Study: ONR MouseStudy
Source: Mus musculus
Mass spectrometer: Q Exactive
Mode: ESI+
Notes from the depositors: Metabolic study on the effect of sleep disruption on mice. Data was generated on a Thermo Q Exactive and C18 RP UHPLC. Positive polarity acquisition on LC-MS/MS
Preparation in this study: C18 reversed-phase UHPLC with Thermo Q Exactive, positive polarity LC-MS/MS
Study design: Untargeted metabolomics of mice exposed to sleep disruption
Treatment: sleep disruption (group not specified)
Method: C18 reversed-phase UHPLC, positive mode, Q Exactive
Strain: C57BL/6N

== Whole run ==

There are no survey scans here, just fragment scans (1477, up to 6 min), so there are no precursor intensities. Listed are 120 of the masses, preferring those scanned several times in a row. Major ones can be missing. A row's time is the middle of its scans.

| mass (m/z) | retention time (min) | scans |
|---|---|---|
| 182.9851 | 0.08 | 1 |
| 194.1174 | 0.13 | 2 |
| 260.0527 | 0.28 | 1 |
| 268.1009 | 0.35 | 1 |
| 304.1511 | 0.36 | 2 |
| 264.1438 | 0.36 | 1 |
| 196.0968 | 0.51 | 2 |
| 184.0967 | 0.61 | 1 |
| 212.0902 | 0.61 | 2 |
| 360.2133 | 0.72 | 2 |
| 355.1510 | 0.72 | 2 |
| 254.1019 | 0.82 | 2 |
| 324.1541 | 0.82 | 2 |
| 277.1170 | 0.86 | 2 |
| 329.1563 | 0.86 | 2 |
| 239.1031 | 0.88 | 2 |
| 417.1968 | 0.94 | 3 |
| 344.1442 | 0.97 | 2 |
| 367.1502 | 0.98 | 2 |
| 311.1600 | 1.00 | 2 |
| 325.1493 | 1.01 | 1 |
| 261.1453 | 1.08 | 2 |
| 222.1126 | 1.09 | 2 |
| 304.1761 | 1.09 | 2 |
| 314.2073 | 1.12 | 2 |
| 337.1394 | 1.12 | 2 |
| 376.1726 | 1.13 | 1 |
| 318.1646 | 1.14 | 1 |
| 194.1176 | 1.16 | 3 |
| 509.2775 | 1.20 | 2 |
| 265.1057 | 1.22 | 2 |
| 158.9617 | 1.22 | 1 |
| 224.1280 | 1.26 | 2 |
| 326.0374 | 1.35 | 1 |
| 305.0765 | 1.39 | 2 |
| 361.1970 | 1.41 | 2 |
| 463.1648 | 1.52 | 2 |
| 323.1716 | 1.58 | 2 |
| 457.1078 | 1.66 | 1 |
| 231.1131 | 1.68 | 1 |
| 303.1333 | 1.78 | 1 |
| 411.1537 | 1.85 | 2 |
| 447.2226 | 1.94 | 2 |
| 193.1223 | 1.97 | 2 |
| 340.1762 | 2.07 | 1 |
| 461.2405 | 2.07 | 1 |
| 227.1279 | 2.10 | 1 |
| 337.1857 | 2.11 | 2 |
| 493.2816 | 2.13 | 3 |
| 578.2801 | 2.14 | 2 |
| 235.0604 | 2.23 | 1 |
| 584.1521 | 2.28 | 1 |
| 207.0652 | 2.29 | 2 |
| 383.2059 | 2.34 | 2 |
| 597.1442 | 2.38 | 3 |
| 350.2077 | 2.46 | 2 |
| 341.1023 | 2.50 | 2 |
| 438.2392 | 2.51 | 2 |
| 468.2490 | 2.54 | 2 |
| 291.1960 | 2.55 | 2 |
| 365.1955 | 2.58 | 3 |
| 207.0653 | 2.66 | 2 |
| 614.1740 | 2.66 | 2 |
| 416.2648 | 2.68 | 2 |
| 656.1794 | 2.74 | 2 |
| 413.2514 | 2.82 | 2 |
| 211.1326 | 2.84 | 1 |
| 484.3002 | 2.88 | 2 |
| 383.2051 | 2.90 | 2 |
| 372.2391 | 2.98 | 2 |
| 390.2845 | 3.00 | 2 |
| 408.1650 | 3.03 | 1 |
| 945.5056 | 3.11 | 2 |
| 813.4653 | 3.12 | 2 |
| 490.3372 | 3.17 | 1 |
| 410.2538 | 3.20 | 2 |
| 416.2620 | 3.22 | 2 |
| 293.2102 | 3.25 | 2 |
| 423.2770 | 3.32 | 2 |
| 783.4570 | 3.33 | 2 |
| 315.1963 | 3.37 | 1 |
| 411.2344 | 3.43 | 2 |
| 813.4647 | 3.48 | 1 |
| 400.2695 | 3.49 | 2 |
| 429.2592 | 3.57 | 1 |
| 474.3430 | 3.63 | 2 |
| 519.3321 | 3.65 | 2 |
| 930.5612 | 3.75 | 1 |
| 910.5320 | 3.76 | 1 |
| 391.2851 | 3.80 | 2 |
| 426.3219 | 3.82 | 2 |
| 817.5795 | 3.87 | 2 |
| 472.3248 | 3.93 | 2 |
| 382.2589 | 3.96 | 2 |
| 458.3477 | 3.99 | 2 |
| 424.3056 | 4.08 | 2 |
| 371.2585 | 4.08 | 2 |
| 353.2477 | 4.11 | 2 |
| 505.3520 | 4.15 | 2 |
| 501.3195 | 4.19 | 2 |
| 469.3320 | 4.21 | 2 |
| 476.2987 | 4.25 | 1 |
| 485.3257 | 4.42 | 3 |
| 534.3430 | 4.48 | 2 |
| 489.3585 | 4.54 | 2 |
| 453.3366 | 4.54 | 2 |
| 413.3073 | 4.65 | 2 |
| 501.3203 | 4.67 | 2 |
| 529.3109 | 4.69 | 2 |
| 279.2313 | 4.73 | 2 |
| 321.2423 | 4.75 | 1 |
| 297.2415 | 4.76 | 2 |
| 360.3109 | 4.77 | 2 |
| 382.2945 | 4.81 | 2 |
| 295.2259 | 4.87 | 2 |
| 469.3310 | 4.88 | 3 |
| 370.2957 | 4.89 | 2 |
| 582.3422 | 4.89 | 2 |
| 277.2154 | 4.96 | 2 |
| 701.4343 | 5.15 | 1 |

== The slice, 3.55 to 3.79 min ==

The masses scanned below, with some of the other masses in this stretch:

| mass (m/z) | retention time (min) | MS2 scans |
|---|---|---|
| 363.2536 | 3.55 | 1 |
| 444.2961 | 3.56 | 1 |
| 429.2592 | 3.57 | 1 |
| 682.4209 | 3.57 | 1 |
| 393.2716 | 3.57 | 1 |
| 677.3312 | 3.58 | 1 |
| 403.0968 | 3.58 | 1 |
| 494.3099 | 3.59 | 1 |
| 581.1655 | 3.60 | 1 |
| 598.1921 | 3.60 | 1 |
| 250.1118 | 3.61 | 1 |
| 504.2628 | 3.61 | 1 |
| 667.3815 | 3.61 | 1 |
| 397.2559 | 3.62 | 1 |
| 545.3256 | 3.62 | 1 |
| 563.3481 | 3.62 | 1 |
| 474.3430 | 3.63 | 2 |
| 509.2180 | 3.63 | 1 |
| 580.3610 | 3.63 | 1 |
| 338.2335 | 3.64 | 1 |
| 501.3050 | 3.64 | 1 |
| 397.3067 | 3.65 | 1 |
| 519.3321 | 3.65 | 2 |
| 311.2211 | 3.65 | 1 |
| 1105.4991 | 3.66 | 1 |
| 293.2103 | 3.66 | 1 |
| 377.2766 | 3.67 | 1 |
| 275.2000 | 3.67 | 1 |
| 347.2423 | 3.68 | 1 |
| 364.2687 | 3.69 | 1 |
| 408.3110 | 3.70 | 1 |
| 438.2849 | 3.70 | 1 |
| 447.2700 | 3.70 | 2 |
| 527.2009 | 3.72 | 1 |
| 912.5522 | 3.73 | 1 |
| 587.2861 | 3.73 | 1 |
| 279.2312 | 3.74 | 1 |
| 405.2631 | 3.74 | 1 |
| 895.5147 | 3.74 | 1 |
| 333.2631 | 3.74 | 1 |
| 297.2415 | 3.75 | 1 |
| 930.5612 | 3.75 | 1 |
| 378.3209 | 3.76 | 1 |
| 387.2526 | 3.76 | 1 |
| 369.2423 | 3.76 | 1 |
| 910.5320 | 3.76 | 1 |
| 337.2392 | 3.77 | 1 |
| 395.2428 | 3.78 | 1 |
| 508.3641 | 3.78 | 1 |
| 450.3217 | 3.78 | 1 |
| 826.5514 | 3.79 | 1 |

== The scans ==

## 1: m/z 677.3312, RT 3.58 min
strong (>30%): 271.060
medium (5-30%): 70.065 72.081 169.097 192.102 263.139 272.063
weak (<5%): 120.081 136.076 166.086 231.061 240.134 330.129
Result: Fragments with one fitting formula: 72.081 C4H10N+, 70.065 C4H8N+. Often a marker: 70.065 (proline immonium); isomers are possible.

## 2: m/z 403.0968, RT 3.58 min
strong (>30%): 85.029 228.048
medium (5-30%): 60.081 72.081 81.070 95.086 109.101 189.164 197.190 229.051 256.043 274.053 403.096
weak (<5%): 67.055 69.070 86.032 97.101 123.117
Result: Losses from the precursor: C5H7NO3 to 274.053. Fragments with one fitting formula: 109.101 C8H13+, 95.086 C7H11+, 85.029 C4H5O2+, 81.070 C6H9+, 72.081 C4H10N+, 60.081 C3H10N+. Often a marker: 85.029 (the acylcarnitine marker); isomers are possible. Tentative formulas, best first: C21H21Cl2N2O2+, score 0.33; C15H19N2O11+, score 0.11.

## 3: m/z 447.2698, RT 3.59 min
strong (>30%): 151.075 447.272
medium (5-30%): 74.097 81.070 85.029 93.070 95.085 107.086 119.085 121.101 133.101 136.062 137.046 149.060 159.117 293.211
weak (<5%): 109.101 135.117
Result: Best ion formula, uncertain: C24H40NaO6+. This ion alone may not settle the call. Confidence 0.74.
Peak formulas, by exact mass: 447.272 C24H40NaO6+ precursor; 293.211 C18H29O3+; 159.117 C12H15+; 151.075 C9H11O2+; 149.060 C9H9O2+; 135.117 C10H15+; 133.101 C10H13+; 121.101 C9H13+; 119.085 C9H11+; 109.101 C8H13+; 107.086 C8H11+; 95.085 C7H11+; 93.070 C7H9+; 85.029 C4H5O2+; 81.070 C6H9+

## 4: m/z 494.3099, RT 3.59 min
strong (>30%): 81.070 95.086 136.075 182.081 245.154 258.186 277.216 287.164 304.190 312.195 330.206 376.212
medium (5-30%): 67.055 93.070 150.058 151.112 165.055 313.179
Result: Likely formula C27H43NO7 ([M+H]+, ion C27H44NO7+). This scan alone may not settle the call. Confidence 0.81.
Peak formulas, by exact mass: 376.212 C21H30NO5+; 330.206 C20H28NO3+; 312.195 C17H28O5+•; 304.190 C18H26NO3+; 287.164 C18H23O3+; 277.216 C18H29O2+; 258.186 C17H24NO+; 245.154 C16H21O2+; 182.081 C9H12NO3+; 165.055 C9H9O3+; 151.112 C10H15O+; 136.075 C8H10NO+; 95.086 C7H11+; 93.070 C7H9+; 81.070 C6H9+; 67.055 C5H7+

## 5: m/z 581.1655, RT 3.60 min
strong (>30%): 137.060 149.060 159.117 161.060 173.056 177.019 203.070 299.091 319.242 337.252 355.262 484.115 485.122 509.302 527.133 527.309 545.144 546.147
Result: Composition C30H29O12+; not identified further. This ion alone may not settle the call. Confidence 0.96.
Peak formulas, by exact mass: 545.144 C30H25O10+; 527.133 C30H23O9+; 485.122 C28H21O8+; 484.115 C28H20O8+•; 299.091 C17H15O5+; 203.070 C12H11O3+; 177.019 C9H5O4+; 161.060 C10H9O2+; 159.117 C12H15+; 149.060 C9H9O2+; 137.060 C8H9O2+

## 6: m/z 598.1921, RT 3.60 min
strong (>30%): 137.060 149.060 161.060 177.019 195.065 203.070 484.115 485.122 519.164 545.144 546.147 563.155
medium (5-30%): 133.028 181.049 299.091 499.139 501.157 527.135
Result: Likely formula C30H28O12 ([M+NH4]+, ion C30H32NO12+). Confidence 0.98.
Peak formulas, by exact mass: 563.155 C30H27O11+; 545.144 C30H25O10+; 527.135 C30H23O9+; 519.164 C29H27O9+; 501.157 C29H25O8+; 499.139 C29H23O8+; 485.122 C28H21O8+; 484.115 C28H20O8+•; 299.091 C17H15O5+; 203.070 C12H11O3+; 195.065 C10H11O4+; 181.049 C9H9O4+; 177.019 C9H5O4+; 161.060 C10H9O2+; 149.060 C9H9O2+; 137.060 C8H9O2+; 133.028 C8H5O2+

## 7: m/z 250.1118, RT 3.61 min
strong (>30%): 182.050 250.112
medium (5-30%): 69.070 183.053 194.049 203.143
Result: [M+H]+ of C11H15N5S; best candidate, uncertain: N-(3-methylbut-2-enyl)-2-methylsulfanyl-7H-purin-6-amine, CSc1nc(NCC=C(C)C)c2[nH]cnc2n1. Confidence 0.57.
Peak formulas, by exact mass: 250.112 C11H16N5S+ precursor; 194.049 C7H8N5S+; 182.050 C6H8N5S+; 69.070 C5H9+
Structure candidates for C11H15N5S [M+H]+, most likely first: N-(3-methylbut-2-enyl)-2-methylsulfanyl-7H-purin-6-amine, CSc1nc(NCC=C(C)C)c2[nH]cnc2n1 (0.57); not listed (0.43)

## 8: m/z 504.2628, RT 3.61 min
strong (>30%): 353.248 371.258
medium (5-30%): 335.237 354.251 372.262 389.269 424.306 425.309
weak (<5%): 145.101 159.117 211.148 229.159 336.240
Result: Best ion formula, uncertain: C24H42NO8S+.

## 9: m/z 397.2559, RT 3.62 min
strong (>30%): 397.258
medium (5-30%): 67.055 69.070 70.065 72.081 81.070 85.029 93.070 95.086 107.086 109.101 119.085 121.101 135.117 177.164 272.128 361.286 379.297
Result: Fragments with one fitting formula: 135.117 C10H15+, 121.101 C9H13+, 119.085 C9H11+, 109.101 C8H13+, 107.086 C8H11+, 95.086 C7H11+, 93.070 C7H9+, 85.029 C4H5O2+, 81.070 C6H9+, 72.081 C4H10N+, 70.065 C4H8N+, 69.070 C5H9+, 67.055 C5H7+. Often a marker: 70.065 (proline immonium); isomers are possible.

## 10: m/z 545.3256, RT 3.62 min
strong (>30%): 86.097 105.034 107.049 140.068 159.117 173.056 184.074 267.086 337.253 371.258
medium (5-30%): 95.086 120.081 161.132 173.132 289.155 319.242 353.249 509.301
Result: Fragments with one fitting formula: 173.132 C13H17+, 161.132 C12H17+, 159.117 C12H15+, 120.081 C8H10N+, 95.086 C7H11+, 86.097 C5H12N+. Often a marker: 120.081 (phenylalanine immonium); isomers are possible.

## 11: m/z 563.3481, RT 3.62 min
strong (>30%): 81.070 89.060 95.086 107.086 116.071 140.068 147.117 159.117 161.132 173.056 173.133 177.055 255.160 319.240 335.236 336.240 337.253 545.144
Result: Fragments with one fitting formula: 173.133 C13H17+, 161.132 C12H17+, 159.117 C12H15+, 147.117 C11H15+, 116.071 C5H10NO2+, 107.086 C8H11+, 95.086 C7H11+, 89.060 C4H9O2+, 81.070 C6H9+. Often a marker: 89.060 (polyethylene glycol unit); isomers are possible.

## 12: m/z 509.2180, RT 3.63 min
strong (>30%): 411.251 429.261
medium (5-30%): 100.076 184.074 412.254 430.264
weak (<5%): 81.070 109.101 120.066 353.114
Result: Likely formula C24H38O8S ([M+Na]+, ion C24H38NaO8S+). Confidence 0.95. Class: Steroids and steroid derivatives.
Peak formulas, by exact mass: 429.261 C24H38NaO5+; 411.251 C24H36NaO4+; 109.101 C8H13+
Structure candidates for C24H38O8S [M+Na]+, most likely first: CC(CCC(=O)O)C1CCC2C3C(O)CC4CC(OS(=O)(=O)O)CCC4(C)C3CC(=O)C12C (in silico) (0.13); CC(CCC(=O)O)C1CCC2C3C(OS(=O)(=O)O)CC4CC(=O)CCC4(C)C3CC(O)C12C (0.13); CC(CCC(=O)O)C1CCC2C3C(=O)CC4CC(O)CCC4(C)C3CC(OS(=O)(=O)O)C12C (in silico) (0.03); not listed (0.71)

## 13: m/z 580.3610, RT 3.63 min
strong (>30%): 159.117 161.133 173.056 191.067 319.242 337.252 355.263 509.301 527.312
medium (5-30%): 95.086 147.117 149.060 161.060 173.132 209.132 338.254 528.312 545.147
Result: Likely formula C30H46N2O8 ([M+NH4]+, ion C30H50N3O8+). Confidence 0.71.
Peak formulas, by exact mass: 527.312 C30H43N2O6+; 509.301 C30H41N2O5+; 355.263 C24H35O2+; 337.252 C24H33O+; 209.132 C16H17+; 191.067 C6H11N2O5+; 173.132 C13H17+; 173.056 C6H9N2O4+; 161.133 C12H17+; 161.060 C10H9O2+; 159.117 C12H15+; 149.060 C9H9O2+; 147.117 C11H15+; 95.086 C7H11+

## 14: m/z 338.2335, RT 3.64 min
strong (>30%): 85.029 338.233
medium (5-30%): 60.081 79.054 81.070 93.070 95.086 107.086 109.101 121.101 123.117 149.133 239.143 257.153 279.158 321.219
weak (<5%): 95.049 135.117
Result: acylcarnitine; CAR 12:3; C19H31NO4; [M+H]+. The chain is known only by its carbons and double bonds.
Peak formulas, by exact mass: 338.233 C19H32NO4+ precursor; 279.158 C16H23O4+; 257.153 C17H21O2+; 239.143 C17H19O+; 149.133 C11H17+; 135.117 C10H15+; 123.117 C9H15+; 121.101 C9H13+; 109.101 C8H13+; 107.086 C8H11+; 95.086 C7H11+; 95.049 C6H7O+; 93.070 C7H9+; 85.029 C4H5O2+; 81.070 C6H9+; 79.054 C6H7+; 60.081 C3H10N+

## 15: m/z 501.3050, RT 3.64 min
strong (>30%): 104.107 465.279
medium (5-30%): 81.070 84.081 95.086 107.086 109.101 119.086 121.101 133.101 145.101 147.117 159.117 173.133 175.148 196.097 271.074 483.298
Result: Fragments with one fitting formula: 173.133 C13H17+, 159.117 C12H15+, 147.117 C11H15+, 145.101 C11H13+, 133.101 C10H13+, 121.101 C9H13+, 119.086 C9H11+, 109.101 C8H13+, 107.086 C8H11+, 104.107 C5H14NO+, 95.086 C7H11+, 84.081 C5H10N+, 81.070 C6H9+. Often a marker: 104.107 (choline), 84.081 (lysine or pipecolate immonium); isomers are possible.

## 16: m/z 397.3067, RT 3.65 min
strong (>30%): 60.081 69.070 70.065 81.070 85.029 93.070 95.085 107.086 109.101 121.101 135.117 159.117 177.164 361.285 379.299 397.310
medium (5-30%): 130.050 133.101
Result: Losses from the precursor: 2 H2O to 361.285. Tentative formulas, best first: C22H41N2O4+, score 0.86. The first would be C22H40N2O4 as [M+H]+. If C22H41N2O4+: assigned ions: 361.285 C22H37N2O2+, 177.164 C13H21+, 159.117 C12H15+, 135.117 C10H15+, 133.101 C10H13+, 130.050 C5H8NO3+, 121.101 C9H13+, 109.101 C8H13+, 107.086 C8H11+, 95.085 C7H11+, 93.070 C7H9+, 85.029 C4H5O2+, 81.070 C6H9+, 70.065 C4H8N+, 69.070 C5H9+, 60.081 C3H10N+.

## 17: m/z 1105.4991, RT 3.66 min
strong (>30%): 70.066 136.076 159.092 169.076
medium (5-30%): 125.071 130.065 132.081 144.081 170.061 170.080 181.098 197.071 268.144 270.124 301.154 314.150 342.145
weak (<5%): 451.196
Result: Fragments with one fitting formula: 159.092 C10H11N2+, 144.081 C10H10N+, 132.081 C9H10N+, 130.065 C9H8N+, 125.071 C6H9N2O+, 70.066 C4H8N+. Often a marker: 159.092 (tryptophan immonium), 70.066 (proline immonium); isomers are possible.

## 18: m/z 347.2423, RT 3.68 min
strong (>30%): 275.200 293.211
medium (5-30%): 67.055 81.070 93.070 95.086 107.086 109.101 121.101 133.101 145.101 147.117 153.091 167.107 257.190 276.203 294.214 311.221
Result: Likely formula C18H34O6 ([M+H]+, ion C18H35O6+). Confidence 1.00. Class: Fatty Acyls.
Peak formulas, by exact mass: 311.221 C18H31O4+; 293.211 C18H29O3+; 275.200 C18H27O2+; 257.190 C18H25O+; 167.107 C10H15O2+; 153.091 C9H13O2+; 147.117 C11H15+; 145.101 C11H13+; 133.101 C10H13+; 121.101 C9H13+; 109.101 C8H13+; 107.086 C8H11+; 95.086 C7H11+; 93.070 C7H9+; 81.070 C6H9+; 67.055 C5H7+

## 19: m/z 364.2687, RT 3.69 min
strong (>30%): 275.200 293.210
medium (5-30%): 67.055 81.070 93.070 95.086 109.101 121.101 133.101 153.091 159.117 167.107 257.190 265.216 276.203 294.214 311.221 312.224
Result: Comes out with scan 18, and the two masses fit one molecule, C18H34O6, as [M+H]+ there and [M+NH4]+ here. So this ion is probably C18H38NO6+.
Peak formulas, by exact mass: 311.221 C18H31O4+; 293.210 C18H29O3+; 275.200 C18H27O2+; 265.216 C17H29O2+; 167.107 C10H15O2+; 159.117 C12H15+; 153.091 C9H13O2+; 133.101 C10H13+; 121.101 C9H13+; 109.101 C8H13+; 95.086 C7H11+; 93.070 C7H9+; 81.070 C6H9+; 67.055 C5H7+
Structure candidates for C18H34O6 [M+NH4]+, most likely first: Phloionic acid, O=C(O)CCCCCCCC(O)C(O)CCCCCCCC(=O)O (0.46); not listed (0.54)

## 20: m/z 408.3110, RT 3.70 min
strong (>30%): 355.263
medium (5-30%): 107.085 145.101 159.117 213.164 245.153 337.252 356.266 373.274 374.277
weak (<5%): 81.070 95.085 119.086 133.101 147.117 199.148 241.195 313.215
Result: Tentatively 7alpha-hydroxy-3-oxo-5beta-cholan-24-oate, CC(CCC(=O)O)C1CCC2C3C(O)CC4CC(=O)CCC4(C)C3CCC12C or a related isomer (C24H38O4, [M+NH4]+). Confidence 0.69. Class: Steroids and steroid derivatives.
Peak formulas, by exact mass: 373.274 C24H37O3+; 355.263 C24H35O2+; 337.252 C24H33O+; 313.215 C21H29O2+; 213.164 C16H21+; 199.148 C15H19+; 159.117 C12H15+; 147.117 C11H15+; 145.101 C11H13+; 133.101 C10H13+; 119.086 C9H11+; 107.085 C8H11+; 95.085 C7H11+; 81.070 C6H9+

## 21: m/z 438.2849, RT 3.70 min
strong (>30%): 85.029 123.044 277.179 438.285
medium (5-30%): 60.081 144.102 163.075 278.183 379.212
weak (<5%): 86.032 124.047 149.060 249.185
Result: acylcarnitine; CAR 17:4;O2; C24H39NO6; [M+H]+.
Peak formulas, by exact mass: 438.285 C24H40NO6+ precursor; 379.212 C21H31O6+; 277.179 C17H25O3+; 163.075 C10H11O2+; 144.102 C7H14NO2+; 123.044 C7H7O2+; 85.029 C4H5O2+; 60.081 C3H10N+

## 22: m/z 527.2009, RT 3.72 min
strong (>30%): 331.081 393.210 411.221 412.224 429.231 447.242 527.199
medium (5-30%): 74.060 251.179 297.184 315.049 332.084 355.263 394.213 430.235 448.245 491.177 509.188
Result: Fragments with one fitting formula: 74.060 C3H8NO+.

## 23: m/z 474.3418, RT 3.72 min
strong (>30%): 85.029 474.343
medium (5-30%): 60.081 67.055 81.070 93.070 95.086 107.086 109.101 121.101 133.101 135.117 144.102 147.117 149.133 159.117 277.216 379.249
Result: Tentatively the lipid CAR 18:1;O3 (C25H47NO7, [M+H]+). Confidence 0.70.
Peak formulas, by exact mass: 474.343 C25H48NO7+ precursor; 379.249 C22H35O5+; 159.117 C12H15+; 149.133 C11H17+; 147.117 C11H15+; 144.102 C7H14NO2+; 135.117 C10H15+; 133.101 C10H13+; 121.101 C9H13+; 109.101 C8H13+; 107.086 C8H11+; 95.086 C7H11+; 93.070 C7H9+; 85.029 C4H5O2+; 81.070 C6H9+; 67.055 C5H7+; 60.081 C3H10N+

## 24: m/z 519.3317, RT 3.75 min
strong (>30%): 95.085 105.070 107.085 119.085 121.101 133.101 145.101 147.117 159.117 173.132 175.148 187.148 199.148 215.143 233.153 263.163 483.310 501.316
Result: Level 3: related to the [M+H]+ ion of 9-acetyl-17-hydroxy-10,14-dimethyl-20-oxahexacyclo[11.9.0.0<2,10>.0<4,9>.0<14, 19>.0<19,21>]docosane, CC(=O)C12CCCCC1CC1C3CC4OC45CC(O)CCC5(C)C3CCC12C, with +C5H8O4 (+132.0423 Da). (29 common, 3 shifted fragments) Likely C30H46O7, observed as [M+H]+. The link is tentative.
Peak formulas, by exact mass: 483.310 C30H43O5+; 199.148 C15H19+; 187.148 C14H19+; 175.148 C13H19+; 173.132 C13H17+; 159.117 C12H15+; 147.117 C11H15+; 145.101 C11H13+; 133.101 C10H13+; 121.101 C9H13+; 119.085 C9H11+; 107.085 C8H11+; 105.070 C8H9+; 95.085 C7H11+

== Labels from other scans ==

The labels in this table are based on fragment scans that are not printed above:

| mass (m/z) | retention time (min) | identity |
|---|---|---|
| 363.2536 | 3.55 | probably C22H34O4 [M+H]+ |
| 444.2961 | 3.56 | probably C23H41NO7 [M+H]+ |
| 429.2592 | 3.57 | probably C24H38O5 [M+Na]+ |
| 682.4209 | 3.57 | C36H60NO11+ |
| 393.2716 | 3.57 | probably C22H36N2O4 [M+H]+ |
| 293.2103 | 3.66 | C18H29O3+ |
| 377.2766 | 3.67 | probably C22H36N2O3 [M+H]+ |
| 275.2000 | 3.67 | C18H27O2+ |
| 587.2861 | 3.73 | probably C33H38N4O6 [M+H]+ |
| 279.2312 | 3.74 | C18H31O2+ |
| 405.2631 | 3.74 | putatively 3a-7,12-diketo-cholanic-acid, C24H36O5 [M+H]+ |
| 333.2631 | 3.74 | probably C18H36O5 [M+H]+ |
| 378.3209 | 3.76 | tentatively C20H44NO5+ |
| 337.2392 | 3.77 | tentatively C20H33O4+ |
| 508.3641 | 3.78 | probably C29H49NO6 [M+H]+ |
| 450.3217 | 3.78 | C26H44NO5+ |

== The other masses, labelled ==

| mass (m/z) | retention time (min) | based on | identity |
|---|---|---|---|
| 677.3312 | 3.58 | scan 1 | no label |
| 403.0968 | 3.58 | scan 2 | no label |
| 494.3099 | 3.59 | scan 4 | probably C27H43NO7 [M+H]+ |
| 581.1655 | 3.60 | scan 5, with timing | probably [M+H]+ of the molecule that gives 598.1921 (C30H28O12) |
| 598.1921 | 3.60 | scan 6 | probably C30H28O12 [M+NH4]+ |
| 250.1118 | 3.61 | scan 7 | tentatively N-(3-methylbut-2-enyl)-2-methylsulfanyl-7H-purin-6-amine, C11H15N5S [M+H]+ |
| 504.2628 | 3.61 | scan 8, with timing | probably [M+NH4]+ of the molecule that gives 509.2180 (C24H38O8S) |
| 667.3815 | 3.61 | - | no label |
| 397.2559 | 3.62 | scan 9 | no label |
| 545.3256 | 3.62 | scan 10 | no label |
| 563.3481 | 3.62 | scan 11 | no label |
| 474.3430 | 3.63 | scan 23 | tentatively CAR 18:1;O3, C25H47NO7 [M+H]+ |
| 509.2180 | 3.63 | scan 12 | probably C24H38O8S [M+Na]+ |
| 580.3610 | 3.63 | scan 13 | probably C30H46N2O8 [M+NH4]+ |
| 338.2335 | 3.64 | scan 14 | CAR 12:3, C19H31NO4 [M+H]+ |
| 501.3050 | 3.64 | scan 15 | no label |
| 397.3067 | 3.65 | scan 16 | no label |
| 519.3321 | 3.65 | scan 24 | probably C30H46O7 [M+H]+ |
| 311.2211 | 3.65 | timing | probably [M+H-2H2O]+ of the molecule that gives 347.2423 (C18H34O6) |
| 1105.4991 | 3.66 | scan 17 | no label |
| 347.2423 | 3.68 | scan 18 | probably C18H34O6 [M+H]+ |
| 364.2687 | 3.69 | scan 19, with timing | probably [M+NH4]+ of the molecule that gives 347.2423 (C18H34O6) |
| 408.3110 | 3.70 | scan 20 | tentatively 7alpha-hydroxy-3-oxo-5beta-cholan-24-oate or an isomer, C24H38O4 [M+NH4]+ |
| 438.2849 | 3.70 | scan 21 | CAR 17:4;O2, C24H39NO6 [M+H]+ |
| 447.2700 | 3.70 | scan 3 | tentatively C24H40NaO6+ |
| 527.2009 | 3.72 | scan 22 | no label |
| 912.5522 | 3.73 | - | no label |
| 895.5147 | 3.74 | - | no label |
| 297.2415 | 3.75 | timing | probably [M+H-2H2O]+ of the molecule that gives 333.2631 (C18H36O5) |
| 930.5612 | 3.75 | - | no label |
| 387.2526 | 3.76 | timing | probably [M+H-H2O]+ of the molecule that gives 405.2631 (putatively 3a-7,12-diketo-cholanic-acid) |
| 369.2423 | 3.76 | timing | probably [M+H-2H2O]+ of the molecule that gives 405.2631 (putatively 3a-7,12-diketo-cholanic-acid) |
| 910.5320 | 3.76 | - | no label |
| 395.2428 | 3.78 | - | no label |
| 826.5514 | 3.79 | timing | probably [2M+NH4]+ of the molecule that gives 405.2631 (putatively 3a-7,12-diketo-cholanic-acid) |

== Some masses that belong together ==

- At 3.60 min, 2 masses probably come from one molecule, C30H28O12: 598.1921 [M+NH4]+ and 581.1655 [M+H]+.
- At 3.63 min, 2 masses probably come from one molecule, C24H38O8S: 509.2180 [M+Na]+ and 504.2628 [M+NH4]+.
- At 3.68 min, 3 masses probably come from one molecule, C18H34O6: 347.2423 [M+H]+, 364.2687 [M+NH4]+ and 311.2211 [M+H-2H2O]+.
- At 3.74 min, 4 masses probably come from one molecule, putatively 3a-7,12-diketo-cholanic-acid (C24H36O5): 405.2631 [M+H]+, 387.2526 [M+H-H2O]+, 369.2423 [M+H-2H2O]+ and 826.5514 [2M+NH4]+.
- At 3.74 min, 2 masses probably come from one molecule, C18H36O5: 333.2631 [M+H]+ and 297.2415 [M+H-2H2O]+.